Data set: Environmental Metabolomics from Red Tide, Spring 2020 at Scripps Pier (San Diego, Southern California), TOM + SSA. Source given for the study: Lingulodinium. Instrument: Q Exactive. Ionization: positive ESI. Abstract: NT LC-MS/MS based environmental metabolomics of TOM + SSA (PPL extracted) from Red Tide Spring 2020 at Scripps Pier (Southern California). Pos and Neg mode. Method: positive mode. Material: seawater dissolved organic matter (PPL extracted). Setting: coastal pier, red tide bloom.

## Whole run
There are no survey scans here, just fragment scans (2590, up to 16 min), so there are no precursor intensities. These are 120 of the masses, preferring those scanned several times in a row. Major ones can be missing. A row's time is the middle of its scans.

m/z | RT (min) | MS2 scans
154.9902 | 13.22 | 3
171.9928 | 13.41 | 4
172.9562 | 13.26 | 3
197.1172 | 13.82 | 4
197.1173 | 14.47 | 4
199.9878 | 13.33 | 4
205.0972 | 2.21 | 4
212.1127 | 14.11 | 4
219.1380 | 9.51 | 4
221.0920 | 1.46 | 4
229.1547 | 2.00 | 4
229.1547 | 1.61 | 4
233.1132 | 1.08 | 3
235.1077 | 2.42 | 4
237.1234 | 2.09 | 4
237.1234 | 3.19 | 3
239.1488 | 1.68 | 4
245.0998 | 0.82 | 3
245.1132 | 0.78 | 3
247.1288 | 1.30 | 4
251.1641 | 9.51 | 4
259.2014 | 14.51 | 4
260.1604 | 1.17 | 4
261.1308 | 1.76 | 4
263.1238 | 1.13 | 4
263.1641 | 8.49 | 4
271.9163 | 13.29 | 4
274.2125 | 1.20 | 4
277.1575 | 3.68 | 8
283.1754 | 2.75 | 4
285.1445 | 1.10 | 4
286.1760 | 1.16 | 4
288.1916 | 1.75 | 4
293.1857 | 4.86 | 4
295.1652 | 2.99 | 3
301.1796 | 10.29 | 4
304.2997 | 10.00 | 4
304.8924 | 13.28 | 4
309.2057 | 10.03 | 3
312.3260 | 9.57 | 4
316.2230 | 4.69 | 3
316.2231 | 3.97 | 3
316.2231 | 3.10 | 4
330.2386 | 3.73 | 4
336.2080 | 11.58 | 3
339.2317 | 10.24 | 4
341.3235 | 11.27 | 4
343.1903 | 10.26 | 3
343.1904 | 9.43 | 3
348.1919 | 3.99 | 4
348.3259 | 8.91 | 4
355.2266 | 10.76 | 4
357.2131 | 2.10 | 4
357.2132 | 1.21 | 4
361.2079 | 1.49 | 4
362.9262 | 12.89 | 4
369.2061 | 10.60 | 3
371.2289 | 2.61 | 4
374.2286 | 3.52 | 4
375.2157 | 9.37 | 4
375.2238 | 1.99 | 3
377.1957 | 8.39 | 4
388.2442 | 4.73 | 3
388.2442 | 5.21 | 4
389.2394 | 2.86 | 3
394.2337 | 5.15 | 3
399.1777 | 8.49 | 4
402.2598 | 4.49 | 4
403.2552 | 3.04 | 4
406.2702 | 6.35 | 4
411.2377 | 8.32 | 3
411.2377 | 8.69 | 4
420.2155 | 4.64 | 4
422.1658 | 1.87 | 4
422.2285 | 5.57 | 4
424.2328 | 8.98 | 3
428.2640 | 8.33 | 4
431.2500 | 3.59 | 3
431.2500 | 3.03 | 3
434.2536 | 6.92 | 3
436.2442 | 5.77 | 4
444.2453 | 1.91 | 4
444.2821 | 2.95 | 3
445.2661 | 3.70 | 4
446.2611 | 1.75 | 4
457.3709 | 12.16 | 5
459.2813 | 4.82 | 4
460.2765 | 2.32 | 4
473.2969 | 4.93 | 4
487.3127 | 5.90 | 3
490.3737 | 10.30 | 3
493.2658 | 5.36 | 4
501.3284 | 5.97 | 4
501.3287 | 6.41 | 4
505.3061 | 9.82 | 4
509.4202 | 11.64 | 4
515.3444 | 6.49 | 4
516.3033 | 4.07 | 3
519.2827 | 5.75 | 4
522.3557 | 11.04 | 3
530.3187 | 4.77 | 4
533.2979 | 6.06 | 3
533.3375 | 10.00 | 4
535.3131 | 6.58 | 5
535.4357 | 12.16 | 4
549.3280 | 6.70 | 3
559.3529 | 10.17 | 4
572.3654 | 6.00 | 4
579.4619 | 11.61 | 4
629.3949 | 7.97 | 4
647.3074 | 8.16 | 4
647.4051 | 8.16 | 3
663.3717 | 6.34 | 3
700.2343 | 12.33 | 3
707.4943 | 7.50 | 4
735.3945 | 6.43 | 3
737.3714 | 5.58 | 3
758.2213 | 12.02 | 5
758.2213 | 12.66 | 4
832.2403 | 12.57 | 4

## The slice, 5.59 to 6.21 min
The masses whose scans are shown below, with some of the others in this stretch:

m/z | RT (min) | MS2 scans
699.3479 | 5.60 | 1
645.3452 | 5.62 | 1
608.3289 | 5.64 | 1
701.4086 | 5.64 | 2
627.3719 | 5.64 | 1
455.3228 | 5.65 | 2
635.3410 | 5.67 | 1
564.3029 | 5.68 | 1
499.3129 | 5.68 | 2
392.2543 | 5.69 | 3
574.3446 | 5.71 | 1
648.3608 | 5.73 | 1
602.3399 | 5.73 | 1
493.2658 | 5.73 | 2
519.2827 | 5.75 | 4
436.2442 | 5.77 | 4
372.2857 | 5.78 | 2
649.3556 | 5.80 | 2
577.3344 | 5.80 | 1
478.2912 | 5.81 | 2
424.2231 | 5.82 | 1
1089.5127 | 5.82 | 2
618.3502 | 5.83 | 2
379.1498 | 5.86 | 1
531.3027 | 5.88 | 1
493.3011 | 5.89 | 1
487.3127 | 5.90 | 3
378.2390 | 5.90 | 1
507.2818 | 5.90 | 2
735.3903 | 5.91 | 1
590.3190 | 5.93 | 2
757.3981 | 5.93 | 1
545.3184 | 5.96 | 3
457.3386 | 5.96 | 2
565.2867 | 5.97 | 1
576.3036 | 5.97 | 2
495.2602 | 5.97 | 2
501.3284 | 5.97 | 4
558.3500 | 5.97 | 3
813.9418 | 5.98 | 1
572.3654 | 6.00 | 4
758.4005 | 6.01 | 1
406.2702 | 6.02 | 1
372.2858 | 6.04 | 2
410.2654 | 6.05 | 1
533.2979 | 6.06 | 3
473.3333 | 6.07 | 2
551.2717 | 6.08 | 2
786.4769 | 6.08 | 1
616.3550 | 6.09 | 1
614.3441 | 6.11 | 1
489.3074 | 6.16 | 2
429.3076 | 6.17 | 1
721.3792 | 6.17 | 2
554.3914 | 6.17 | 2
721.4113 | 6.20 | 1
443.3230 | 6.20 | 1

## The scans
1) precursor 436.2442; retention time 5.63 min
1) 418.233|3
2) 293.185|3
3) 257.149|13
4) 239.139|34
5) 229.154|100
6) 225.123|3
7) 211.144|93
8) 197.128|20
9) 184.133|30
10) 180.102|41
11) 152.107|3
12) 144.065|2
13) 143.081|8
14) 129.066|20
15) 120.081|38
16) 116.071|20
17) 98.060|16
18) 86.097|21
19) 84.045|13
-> Ion C22H34N3O6+, likely [M+H]+ of C22H33N3O6; structure open. Confidence 0.99.
Annotated peaks:
- 84.045: C4H6NO+
- 86.097: C5H12N+
- 98.060: C5H8NO+
- 116.071: C5H10NO2+
- 129.066: C5H9N2O2+
- 143.081: C6H11N2O2+
- 180.102: C10H14NO2+
- 184.133: C10H18NO2+
- 197.128: C10H17N2O2+
- 211.144: C11H19N2O2+
- 229.154: C11H21N2O3+
- 239.139: C12H19N2O3+ (loss of C10H15NO3)
- 257.149: C12H21N2O4+ (loss of C10H13NO2)

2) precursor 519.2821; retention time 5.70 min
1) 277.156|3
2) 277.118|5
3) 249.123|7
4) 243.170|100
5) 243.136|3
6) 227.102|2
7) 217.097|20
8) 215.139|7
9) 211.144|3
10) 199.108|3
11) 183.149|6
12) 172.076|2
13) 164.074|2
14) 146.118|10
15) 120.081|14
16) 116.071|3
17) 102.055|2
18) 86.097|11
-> Formula only (level 4): C23H39FN4O8, [M+H]+.
Annotated peaks:
- 86.097: C5H12N+
- 146.118: C7H16NO2+
- 183.149: C10H19N2O+
- 215.139: C10H19N2O3+
- 217.097: C12H13N2O2+
- 243.170: C12H23N2O3+
- 249.123: C13H17N2O3+
- 277.118: C14H17N2O4+

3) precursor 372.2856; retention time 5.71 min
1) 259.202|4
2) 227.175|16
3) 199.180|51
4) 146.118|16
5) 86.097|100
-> Ion C19H38N3O4+, likely [M+H]+ of C19H37N3O4; structure open. Confidence 0.99.
Annotated peaks:
- 86.097: C5H12N+
- 146.118: C7H16NO2+
- 199.180: C11H23N2O+ (loss of C8H15NO3)
- 227.175: C12H23N2O2+ (loss of C7H15NO2)
- 259.202: C13H27N2O3+ (loss of C6H11NO)

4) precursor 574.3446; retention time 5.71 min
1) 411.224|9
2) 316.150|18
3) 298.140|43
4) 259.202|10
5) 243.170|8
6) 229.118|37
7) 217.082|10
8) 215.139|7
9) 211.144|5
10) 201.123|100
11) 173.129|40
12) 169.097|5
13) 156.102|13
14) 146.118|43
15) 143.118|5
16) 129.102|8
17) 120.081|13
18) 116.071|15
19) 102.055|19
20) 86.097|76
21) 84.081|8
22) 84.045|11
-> Ion formula probably C26H48N5O9+. Confidence 0.57.
Annotated peaks:
- 84.045: C4H6NO+
- 84.081: C5H10N+
- 86.097: C5H12N+
- 102.055: C4H8NO2+
- 116.071: C5H10NO2+
- 143.118: C7H15N2O+
- 146.118: C7H16NO2+
- 156.102: C8H14NO2+
- 169.097: C8H13N2O2+
- 173.129: C8H17N2O2+
- 201.123: C9H17N2O3+
- 211.144: C11H19N2O2+
- 215.139: C10H19N2O3+
- 217.082: C8H13N2O5+
- 229.118: C10H17N2O4+
- 243.170: C12H23N2O3+
- 259.202: C13H27N2O3+
- 298.140: C13H20N3O5+
- 316.150: C13H22N3O6+
- 411.224: C19H31N4O6+ (loss of C7H17NO3)

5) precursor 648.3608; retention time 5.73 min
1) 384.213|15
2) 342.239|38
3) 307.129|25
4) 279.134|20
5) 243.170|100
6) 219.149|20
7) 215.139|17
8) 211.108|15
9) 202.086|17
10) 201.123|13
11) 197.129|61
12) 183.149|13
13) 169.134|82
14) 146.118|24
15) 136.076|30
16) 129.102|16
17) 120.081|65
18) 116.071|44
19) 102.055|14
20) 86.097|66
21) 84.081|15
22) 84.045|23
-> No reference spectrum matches. Formula: undetermined. Fragments with one fitting formula: 169.134 C9H17N2O+, 146.118 C7H16NO2+, 136.076 C8H10NO+, 116.071 C5H10NO2+, 102.055 C4H8NO2+.

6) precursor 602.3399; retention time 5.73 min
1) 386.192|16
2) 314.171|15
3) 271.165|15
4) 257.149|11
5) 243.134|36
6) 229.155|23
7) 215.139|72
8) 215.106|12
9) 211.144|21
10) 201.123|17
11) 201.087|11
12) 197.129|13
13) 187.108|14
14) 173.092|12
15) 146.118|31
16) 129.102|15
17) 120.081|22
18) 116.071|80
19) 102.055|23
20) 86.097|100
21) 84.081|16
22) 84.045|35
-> Ion formula probably C27H48N5O10+. Confidence 0.59.
Annotated peaks:
- 84.045: C4H6NO+
- 84.081: C5H10N+
- 86.097: C5H12N+
- 102.055: C4H8NO2+
- 116.071: C5H10NO2+
- 146.118: C7H16NO2+
- 173.092: C7H13N2O3+
- 187.108: C8H15N2O3+
- 197.129: C10H17N2O2+
- 201.087: C8H13N2O4+
- 201.123: C9H17N2O3+
- 211.144: C11H19N2O2+
- 215.106: C12H13N3O+•
- 215.139: C10H19N2O3+
- 229.155: C11H21N2O3+
- 243.134: C11H19N2O4+
- 257.149: C12H21N2O4+
- 271.165: C13H23N2O4+
- 314.171: C14H24N3O5+
- 386.192: C17H28N3O7+

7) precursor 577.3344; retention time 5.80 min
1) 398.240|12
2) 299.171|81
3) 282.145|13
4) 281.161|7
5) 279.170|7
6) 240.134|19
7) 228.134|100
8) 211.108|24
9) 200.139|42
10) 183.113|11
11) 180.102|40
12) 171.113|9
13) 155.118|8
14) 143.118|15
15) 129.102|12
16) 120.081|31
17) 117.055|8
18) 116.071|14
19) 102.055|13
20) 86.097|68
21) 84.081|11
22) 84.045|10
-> Ion C28H45N6O7+, likely [M+H]+ of C28H44N6O7; structure open. Confidence 0.96.
Annotated peaks:
- 84.045: C4H6NO+
- 84.081: C5H10N+
- 86.097: C5H12N+
- 102.055: C4H8NO2+
- 116.071: C5H10NO2+
- 117.055: C5H9O3+
- 143.118: C7H15N2O+
- 155.118: C8H15N2O+
- 171.113: C8H15N2O2+
- 180.102: C10H14NO2+
- 183.113: C9H15N2O2+
- 200.139: C9H18N3O2+
- 211.108: C10H15N2O3+
- 228.134: C10H18N3O3+
- 240.134: C11H18N3O3+
- 279.170: C15H23N2O3+
- 281.161: C13H21N4O3+
- 282.145: C13H20N3O4+
- 299.171: C13H23N4O4+
- 398.240: C18H32N5O5+ (loss of C10H13NO2)

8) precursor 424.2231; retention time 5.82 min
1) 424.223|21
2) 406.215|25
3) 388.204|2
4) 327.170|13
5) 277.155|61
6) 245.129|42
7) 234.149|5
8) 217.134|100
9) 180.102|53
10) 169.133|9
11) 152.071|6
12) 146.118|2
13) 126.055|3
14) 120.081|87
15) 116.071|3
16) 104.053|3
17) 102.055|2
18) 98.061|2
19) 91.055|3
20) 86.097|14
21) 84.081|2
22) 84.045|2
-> Formula only (level 4): C24H29N3O4, [M+H]+.
Annotated peaks:
- 86.097: C5H12N+
- 152.071: C8H10NO2+
- 169.133: C9H17N2O+
- 180.102: C10H14NO2+
- 217.134: C13H17N2O+
- 234.149: C14H20NO2+ (loss of C10H10N2O2)
- 245.129: C14H17N2O2+ (loss of C10H13NO2)
- 277.155: C15H21N2O3+ (loss of C9H9NO)
- 327.170: C19H23N2O3+ (loss of C5H7NO)
- 424.223: C24H30N3O4+ (precursor)

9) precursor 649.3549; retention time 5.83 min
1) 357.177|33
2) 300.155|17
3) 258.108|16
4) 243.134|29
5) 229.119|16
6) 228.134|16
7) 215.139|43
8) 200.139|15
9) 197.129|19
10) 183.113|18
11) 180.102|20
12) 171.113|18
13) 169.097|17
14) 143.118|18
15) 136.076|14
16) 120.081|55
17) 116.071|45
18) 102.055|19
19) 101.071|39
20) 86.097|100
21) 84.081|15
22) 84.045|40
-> Ion formula probably C31H49N6O9+. Confidence 0.72.
Annotated peaks:
- 84.045: C4H6NO+
- 84.081: C5H10N+
- 86.097: C5H12N+
- 101.071: C4H9N2O+
- 102.055: C4H8NO2+
- 116.071: C5H10NO2+
- 136.076: C8H10NO+
- 143.118: C7H15N2O+
- 169.097: C8H13N2O2+
- 171.113: C8H15N2O2+
- 180.102: C10H14NO2+
- 183.113: C9H15N2O2+
- 197.129: C10H17N2O2+
- 200.139: C9H18N3O2+
- 215.139: C10H19N2O3+
- 228.134: C10H18N3O3+
- 229.119: C10H17N2O4+
- 243.134: C11H19N2O4+
- 258.108: C10H16N3O5+
- 300.155: C13H22N3O5+
- 357.177: C15H25N4O6+

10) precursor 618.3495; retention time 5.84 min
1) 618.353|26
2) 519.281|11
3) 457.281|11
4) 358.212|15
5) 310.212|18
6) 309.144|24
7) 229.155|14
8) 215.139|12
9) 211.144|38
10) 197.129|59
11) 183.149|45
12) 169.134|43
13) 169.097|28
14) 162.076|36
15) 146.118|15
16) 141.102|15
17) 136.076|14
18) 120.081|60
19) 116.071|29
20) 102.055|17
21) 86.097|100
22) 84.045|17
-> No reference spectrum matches. Formula: undetermined. Fragments with one fitting formula: 169.134 C9H17N2O+, 169.097 C8H13N2O2+, 162.076 C6H12NO4+, 146.118 C7H16NO2+, 141.102 C7H13N2O+, 136.076 C8H10NO+, 116.071 C5H10NO2+, 102.055 C4H8NO2+.

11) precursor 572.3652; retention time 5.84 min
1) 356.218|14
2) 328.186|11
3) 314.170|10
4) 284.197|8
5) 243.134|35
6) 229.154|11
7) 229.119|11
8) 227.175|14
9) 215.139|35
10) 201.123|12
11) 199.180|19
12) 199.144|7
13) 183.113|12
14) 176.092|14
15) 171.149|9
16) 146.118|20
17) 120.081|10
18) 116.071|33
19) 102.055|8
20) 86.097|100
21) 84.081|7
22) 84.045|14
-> Ion C27H50N5O8+, likely [M+H]+ of C27H49N5O8; structure open. Confidence 0.81.
Annotated peaks:
- 84.045: C4H6NO+
- 84.081: C5H10N+
- 86.097: C5H12N+
- 102.055: C4H8NO2+
- 116.071: C5H10NO2+
- 146.118: C7H16NO2+
- 171.149: C9H19N2O+
- 176.092: C7H14NO4+
- 183.113: C9H15N2O2+
- 199.144: C10H19N2O2+
- 199.180: C11H23N2O+
- 201.123: C9H17N2O3+
- 215.139: C10H19N2O3+
- 227.175: C12H23N2O2+
- 229.119: C10H17N2O4+
- 229.154: C11H21N2O3+
- 243.134: C11H19N2O4+
- 284.197: C14H26N3O3+
- 328.186: C15H26N3O5+
- 356.218: C17H30N3O5+

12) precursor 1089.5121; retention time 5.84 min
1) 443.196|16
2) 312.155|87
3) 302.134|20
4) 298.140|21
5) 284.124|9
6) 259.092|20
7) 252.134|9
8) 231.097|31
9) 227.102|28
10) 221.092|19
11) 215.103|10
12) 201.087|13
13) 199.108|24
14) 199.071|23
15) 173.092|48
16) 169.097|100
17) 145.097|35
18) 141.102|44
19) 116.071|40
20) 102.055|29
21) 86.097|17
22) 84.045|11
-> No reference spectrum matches. Formula: undetermined. Fragments with one fitting formula: 173.092 C7H13N2O3+, 169.097 C8H13N2O2+, 145.097 C6H13N2O2+, 141.102 C7H13N2O+, 116.071 C5H10NO2+, 102.055 C4H8NO2+.

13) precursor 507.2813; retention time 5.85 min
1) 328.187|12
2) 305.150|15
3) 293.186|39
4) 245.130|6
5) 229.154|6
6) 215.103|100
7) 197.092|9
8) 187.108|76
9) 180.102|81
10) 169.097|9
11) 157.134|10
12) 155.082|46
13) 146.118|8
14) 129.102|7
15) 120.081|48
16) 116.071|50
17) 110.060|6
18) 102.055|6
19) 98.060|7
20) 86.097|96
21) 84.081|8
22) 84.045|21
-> Tentatively CC(C)CC(NC(=O)C(NC(=O)C(N)CCC(=O)O)C(C)C)C(=O)NC(Cc1ccccc1)C(=O)O or a related isomer (C25H38N4O7, [M+H]+). A better scan would help confirm this. Confidence 0.50.
Annotated peaks:
- 84.045: C4H6NO+
- 84.081: C5H10N+
- 86.097: C5H12N+
- 98.060: C5H8NO+
- 102.055: C4H8NO2+
- 110.060: C6H8NO+
- 116.071: C5H10NO2+
- 146.118: C7H16NO2+
- 155.082: C7H11N2O2+
- 157.134: C8H17N2O+
- 169.097: C8H13N2O2+
- 180.102: C10H14NO2+
- 187.108: C8H15N2O3+
- 197.092: C9H13N2O3+
- 215.103: C9H15N2O4+
- 229.154: C11H21N2O3+
- 293.186: C16H25N2O3+
- 305.150: C16H21N2O4+
- 328.187: C15H26N3O5+ (loss of C10H13NO2)

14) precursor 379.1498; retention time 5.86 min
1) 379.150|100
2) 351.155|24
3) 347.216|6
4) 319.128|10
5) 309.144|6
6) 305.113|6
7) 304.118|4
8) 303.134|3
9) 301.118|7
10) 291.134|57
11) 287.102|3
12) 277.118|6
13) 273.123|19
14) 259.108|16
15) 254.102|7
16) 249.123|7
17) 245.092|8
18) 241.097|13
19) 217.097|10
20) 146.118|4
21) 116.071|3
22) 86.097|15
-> Ion formula probably C18H23N2O7+. Confidence 0.59.
Annotated peaks:
- 86.097: C5H12N+
- 116.071: C5H10NO2+
- 146.118: C7H16NO2+
- 217.097: C12H13N2O2+ (loss of C6H10O5)
- 241.097: C14H13N2O2+ (loss of C4H10O5)
- 245.092: C13H13N2O3+ (loss of C5H10O4)
- 249.123: C13H17N2O3+ (loss of C5H6O4)
- 254.102: C12H16NO5+ (loss of C6H7NO2)
- 259.108: C14H15N2O3+ (loss of C4H8O4)
- 273.123: C15H17N2O3+ (loss of C3H6O4)
- 277.118: C14H17N2O4+ (loss of C4H6O3)
- 287.102: C15H15N2O4+ (loss of C3H8O3)
- 291.134: C15H19N2O4+ (loss of C3H4O3)
- 301.118: C16H17N2O4+ (loss of C2H6O3)
- 303.134: C16H19N2O4+ (loss of C2H4O3)
- 304.118: C16H18NO5+ (loss of C2H5NO2)
- 305.113: C15H17N2O5+ (loss of C3H6O2)
- 309.144: C15H21N2O5+ (loss of C3H2O2)
- 319.128: C16H19N2O5+ (loss of C2H4O2)
- 351.155: C17H23N2O6+ (loss of CO)
- 379.150: C18H23N2O7+ (precursor)

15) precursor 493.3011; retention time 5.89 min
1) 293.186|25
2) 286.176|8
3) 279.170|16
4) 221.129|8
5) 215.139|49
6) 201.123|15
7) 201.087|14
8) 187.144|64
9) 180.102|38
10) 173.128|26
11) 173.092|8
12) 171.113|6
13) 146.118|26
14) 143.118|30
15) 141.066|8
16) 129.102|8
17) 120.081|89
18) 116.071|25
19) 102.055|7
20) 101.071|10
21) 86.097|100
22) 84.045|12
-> Ion C25H41N4O6+, likely [M+H]+ of C25H40N4O6; structure open. Confidence 0.79.
Annotated peaks:
- 84.045: C4H6NO+
- 86.097: C5H12N+
- 101.071: C4H9N2O+
- 102.055: C4H8NO2+
- 116.071: C5H10NO2+
- 141.066: C6H9N2O2+
- 143.118: C7H15N2O+
- 146.118: C7H16NO2+
- 171.113: C8H15N2O2+
- 173.092: C7H13N2O3+
- 173.128: C8H17N2O2+
- 180.102: C10H14NO2+
- 187.144: C9H19N2O2+
- 201.087: C8H13N2O4+
- 201.123: C9H17N2O3+
- 215.139: C10H19N2O3+
- 221.129: C12H17N2O2+
- 279.170: C15H23N2O3+
- 286.176: C13H24N3O4+
- 293.186: C16H25N2O3+

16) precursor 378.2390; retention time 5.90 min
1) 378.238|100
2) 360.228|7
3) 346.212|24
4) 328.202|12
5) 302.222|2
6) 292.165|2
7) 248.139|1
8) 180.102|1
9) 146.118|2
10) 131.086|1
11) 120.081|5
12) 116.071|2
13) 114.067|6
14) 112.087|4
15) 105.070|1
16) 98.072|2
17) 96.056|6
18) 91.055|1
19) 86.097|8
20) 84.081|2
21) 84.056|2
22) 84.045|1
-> Ion formula probably C20H32N3O4+. Confidence 0.82.
Annotated peaks:
- 84.045: C4H6NO+
- 84.056: C3H6N3+
- 84.081: C5H10N+
- 86.097: C5H12N+
- 91.055: C7H7+
- 96.056: C4H6N3+
- 98.072: C4H8N3+
- 105.070: C8H9+
- 112.087: C5H10N3+
- 114.067: C4H8N3O+
- 131.086: C10H11+
- 146.118: C7H16NO2+
- 180.102: C10H14NO2+ (loss of C10H18N2O2)
- 248.139: C13H18N3O2+ (loss of C7H14O2)
- 292.165: C15H22N3O3+ (loss of C5H10O)
- 302.222: C18H28N3O+ (loss of C2H4O3)
- 328.202: C19H26N3O2+
- 346.212: C19H28N3O3+ (loss of CH4O)
- 360.228: C20H30N3O3+ (loss of H2O)
- 378.238: C20H32N3O4+ (precursor)

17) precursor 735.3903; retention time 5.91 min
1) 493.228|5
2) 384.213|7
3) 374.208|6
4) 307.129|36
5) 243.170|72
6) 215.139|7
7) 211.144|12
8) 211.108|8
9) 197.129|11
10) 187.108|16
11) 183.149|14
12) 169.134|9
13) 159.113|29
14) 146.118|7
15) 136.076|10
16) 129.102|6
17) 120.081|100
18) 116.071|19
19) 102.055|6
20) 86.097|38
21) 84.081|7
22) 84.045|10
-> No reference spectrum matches. Formula: undetermined. Fragments with one fitting formula: 169.134 C9H17N2O+, 159.113 C7H15N2O2+, 146.118 C7H16NO2+, 136.076 C8H10NO+, 116.071 C5H10NO2+, 102.055 C4H8NO2+.

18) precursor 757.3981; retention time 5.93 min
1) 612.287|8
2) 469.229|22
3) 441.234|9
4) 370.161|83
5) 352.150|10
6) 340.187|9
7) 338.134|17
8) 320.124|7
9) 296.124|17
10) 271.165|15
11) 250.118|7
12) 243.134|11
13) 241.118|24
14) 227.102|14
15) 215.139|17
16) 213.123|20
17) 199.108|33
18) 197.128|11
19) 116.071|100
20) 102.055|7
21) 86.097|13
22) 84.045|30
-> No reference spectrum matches. Formula: undetermined. Fragments with one fitting formula: 116.071 C5H10NO2+, 102.055 C4H8NO2+, 86.097 C5H12N+.

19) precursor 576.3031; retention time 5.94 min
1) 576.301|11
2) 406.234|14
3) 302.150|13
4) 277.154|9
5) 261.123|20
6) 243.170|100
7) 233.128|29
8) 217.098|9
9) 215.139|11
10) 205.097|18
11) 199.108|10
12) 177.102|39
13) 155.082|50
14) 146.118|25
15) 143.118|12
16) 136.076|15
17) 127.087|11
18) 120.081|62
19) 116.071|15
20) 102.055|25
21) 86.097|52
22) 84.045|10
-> Ion formula probably C28H42N5O8+. This ion alone may not settle the call. Confidence 0.64.
Annotated peaks:
- 84.045: C4H6NO+
- 86.097: C5H12N+
- 102.055: C4H8NO2+
- 116.071: C5H10NO2+
- 127.087: C6H11N2O+
- 136.076: C8H10NO+
- 143.118: C7H15N2O+
- 146.118: C7H16NO2+
- 155.082: C7H11N2O2+
- 177.102: C10H13N2O+
- 199.108: C9H15N2O3+
- 205.097: C11H13N2O2+
- 215.139: C10H19N2O3+
- 217.098: C12H13N2O2+
- 233.128: C13H17N2O2+
- 243.170: C12H23N2O3+
- 261.123: C14H17N2O3+
- 277.154: C15H21N2O3+
- 302.150: C16H20N3O3+
- 406.234: C21H32N3O5+ (loss of C7H10N2O3)
- 576.301: C28H42N5O8+ (precursor)

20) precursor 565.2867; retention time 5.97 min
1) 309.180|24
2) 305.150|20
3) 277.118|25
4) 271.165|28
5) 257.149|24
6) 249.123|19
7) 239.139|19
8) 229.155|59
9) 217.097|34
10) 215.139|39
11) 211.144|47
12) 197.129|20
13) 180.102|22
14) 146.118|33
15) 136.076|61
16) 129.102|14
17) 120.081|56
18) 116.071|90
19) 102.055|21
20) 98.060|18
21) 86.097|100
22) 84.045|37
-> Ion C27H41N4O9+, likely [M+H]+ of C27H40N4O9; structure open. Confidence 0.76.
Annotated peaks:
- 84.045: C4H6NO+
- 86.097: C5H12N+
- 98.060: C5H8NO+
- 102.055: C4H8NO2+
- 116.071: C5H10NO2+
- 136.076: C8H10NO+
- 146.118: C7H16NO2+
- 180.102: C10H14NO2+
- 197.129: C10H17N2O2+
- 211.144: C11H19N2O2+
- 215.139: C10H19N2O3+
- 217.097: C12H13N2O2+
- 229.155: C11H21N2O3+
- 239.139: C12H19N2O3+
- 249.123: C13H17N2O3+
- 257.149: C12H21N2O4+
- 271.165: C13H23N2O4+
- 277.118: C14H17N2O4+
- 305.150: C16H21N2O4+
- 309.180: C16H25N2O4+

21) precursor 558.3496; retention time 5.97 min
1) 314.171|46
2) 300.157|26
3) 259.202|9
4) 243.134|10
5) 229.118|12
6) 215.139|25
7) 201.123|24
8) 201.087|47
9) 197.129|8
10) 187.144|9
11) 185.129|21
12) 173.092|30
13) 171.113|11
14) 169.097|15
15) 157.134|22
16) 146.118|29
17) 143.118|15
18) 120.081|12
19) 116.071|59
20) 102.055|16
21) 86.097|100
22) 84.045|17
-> Ion C26H48N5O8+, likely [M+H]+ of C26H47N5O8; structure open. Confidence 0.81.
Annotated peaks:
- 84.045: C4H6NO+
- 86.097: C5H12N+
- 102.055: C4H8NO2+
- 116.071: C5H10NO2+
- 143.118: C7H15N2O+
- 146.118: C7H16NO2+
- 157.134: C8H17N2O+
- 169.097: C8H13N2O2+
- 171.113: C8H15N2O2+
- 173.092: C7H13N2O3+
- 185.129: C9H17N2O2+
- 187.144: C9H19N2O2+
- 197.129: C10H17N2O2+
- 201.087: C8H13N2O4+
- 201.123: C9H17N2O3+
- 215.139: C10H19N2O3+
- 229.118: C10H17N2O4+
- 243.134: C11H19N2O4+
- 259.202: C13H27N2O3+
- 314.171: C14H24N3O5+

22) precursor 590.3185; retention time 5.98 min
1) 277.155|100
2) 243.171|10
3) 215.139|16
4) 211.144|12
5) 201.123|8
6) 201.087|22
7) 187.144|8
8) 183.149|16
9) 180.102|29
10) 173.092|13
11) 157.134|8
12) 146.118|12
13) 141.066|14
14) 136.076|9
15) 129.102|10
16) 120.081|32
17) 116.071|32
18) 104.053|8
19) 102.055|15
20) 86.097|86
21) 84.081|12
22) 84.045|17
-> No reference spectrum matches. Formula: undetermined. Fragments with one fitting formula: 173.092 C7H13N2O3+, 157.134 C8H17N2O+, 146.118 C7H16NO2+, 141.066 C6H9N2O2+, 136.076 C8H10NO+, 116.071 C5H10NO2+, 102.055 C4H8NO2+.

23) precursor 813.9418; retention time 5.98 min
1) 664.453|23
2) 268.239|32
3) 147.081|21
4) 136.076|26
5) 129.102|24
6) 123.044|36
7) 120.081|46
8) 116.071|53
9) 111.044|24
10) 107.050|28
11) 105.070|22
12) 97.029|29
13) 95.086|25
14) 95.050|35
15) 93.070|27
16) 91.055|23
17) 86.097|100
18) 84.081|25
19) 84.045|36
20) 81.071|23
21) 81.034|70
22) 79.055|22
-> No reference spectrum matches. Formula: undetermined. Fragments with one fitting formula: 136.076 C8H10NO+, 123.044 C7H7O2+, 116.071 C5H10NO2+, 111.044 C6H7O2+, 107.050 C7H7O+, 97.029 C5H5O2+, 95.086 C7H11+.

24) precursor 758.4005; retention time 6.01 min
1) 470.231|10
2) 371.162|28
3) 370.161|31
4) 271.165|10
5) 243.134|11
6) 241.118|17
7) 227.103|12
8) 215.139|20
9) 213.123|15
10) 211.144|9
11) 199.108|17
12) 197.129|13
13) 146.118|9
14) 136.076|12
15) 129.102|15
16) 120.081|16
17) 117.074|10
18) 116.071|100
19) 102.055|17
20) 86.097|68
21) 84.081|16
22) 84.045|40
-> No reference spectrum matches. Formula: undetermined. Fragments with one fitting formula: 146.118 C7H16NO2+, 136.076 C8H10NO+, 116.071 C5H10NO2+, 102.055 C4H8NO2+.

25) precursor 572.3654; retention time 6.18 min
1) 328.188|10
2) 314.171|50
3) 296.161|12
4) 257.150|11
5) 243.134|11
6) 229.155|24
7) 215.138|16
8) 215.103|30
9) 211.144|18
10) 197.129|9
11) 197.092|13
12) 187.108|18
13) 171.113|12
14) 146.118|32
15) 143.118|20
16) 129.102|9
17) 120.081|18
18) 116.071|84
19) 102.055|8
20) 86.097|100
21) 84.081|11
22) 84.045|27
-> Ion C27H50N5O8+, likely [M+H]+ of C27H49N5O8; structure open. Confidence 0.81.
Annotated peaks:
- 84.045: C4H6NO+
- 84.081: C5H10N+
- 86.097: C5H12N+
- 102.055: C4H8NO2+
- 116.071: C5H10NO2+
- 143.118: C7H15N2O+
- 146.118: C7H16NO2+
- 171.113: C8H15N2O2+
- 187.108: C8H15N2O3+
- 197.092: C9H13N2O3+
- 197.129: C10H17N2O2+
- 211.144: C11H19N2O2+
- 215.103: C9H15N2O4+
- 215.138: C10H19N2O3+
- 229.155: C11H21N2O3+
- 243.134: C11H19N2O4+
- 257.150: C12H21N2O4+
- 296.161: C14H22N3O4+
- 314.171: C14H24N3O5+
- 328.188: C15H26N3O5+

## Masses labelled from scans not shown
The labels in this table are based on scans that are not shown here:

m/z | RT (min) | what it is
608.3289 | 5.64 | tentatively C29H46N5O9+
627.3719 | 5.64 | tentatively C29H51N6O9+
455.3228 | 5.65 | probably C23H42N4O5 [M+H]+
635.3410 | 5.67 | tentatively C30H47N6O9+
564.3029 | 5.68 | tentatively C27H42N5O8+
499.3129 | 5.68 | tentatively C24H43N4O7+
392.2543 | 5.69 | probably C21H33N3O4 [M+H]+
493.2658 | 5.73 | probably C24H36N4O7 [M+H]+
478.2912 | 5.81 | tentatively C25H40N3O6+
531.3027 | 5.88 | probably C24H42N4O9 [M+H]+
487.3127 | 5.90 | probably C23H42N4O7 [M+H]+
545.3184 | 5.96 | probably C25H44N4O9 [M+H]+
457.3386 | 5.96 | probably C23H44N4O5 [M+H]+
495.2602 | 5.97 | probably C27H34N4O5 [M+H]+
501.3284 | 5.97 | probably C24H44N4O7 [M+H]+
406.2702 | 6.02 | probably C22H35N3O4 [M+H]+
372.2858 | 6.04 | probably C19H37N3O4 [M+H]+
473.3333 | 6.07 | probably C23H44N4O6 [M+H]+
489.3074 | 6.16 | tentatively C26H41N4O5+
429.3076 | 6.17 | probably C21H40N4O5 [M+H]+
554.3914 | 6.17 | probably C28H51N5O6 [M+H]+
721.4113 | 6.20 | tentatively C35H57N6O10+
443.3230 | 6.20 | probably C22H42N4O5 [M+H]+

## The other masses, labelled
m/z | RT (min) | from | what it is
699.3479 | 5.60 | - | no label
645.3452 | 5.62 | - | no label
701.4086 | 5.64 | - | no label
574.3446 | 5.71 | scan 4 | tentatively C26H48N5O9+
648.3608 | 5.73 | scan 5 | no label
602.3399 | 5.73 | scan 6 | tentatively C27H48N5O10+
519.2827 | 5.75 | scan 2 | probably C23H39FN4O8 [M+H]+
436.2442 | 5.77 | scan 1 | probably C22H33N3O6 [M+H]+
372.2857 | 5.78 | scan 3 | probably C19H37N3O4 [M+H]+
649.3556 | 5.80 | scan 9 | tentatively C31H49N6O9+
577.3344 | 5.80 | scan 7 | probably C28H44N6O7 [M+H]+
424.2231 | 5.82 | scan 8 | probably C24H29N3O4 [M+H]+
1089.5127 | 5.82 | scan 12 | no label
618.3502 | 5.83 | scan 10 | no label
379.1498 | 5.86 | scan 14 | tentatively C18H23N2O7+
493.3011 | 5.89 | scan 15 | probably C25H40N4O6 [M+H]+
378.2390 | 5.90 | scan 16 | tentatively C20H32N3O4+
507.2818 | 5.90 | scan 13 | tentatively CC(C)CC(NC(=O)C(NC(=O)C(N)CCC(=O)O)C(C)C)C(=O)NC(Cc1ccccc1)C(=O)O or an isomer, C25H38N4O7 [M+H]+
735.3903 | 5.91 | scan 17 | no label
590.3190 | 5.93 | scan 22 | no label
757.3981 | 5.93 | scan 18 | no label
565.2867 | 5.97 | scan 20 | probably C27H40N4O9 [M+H]+
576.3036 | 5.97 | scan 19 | tentatively C28H42N5O8+
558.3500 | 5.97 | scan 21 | probably C26H47N5O8 [M+H]+
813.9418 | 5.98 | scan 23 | no label
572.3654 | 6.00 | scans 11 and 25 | probably C27H49N5O8 [M+H]+
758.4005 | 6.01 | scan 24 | no label
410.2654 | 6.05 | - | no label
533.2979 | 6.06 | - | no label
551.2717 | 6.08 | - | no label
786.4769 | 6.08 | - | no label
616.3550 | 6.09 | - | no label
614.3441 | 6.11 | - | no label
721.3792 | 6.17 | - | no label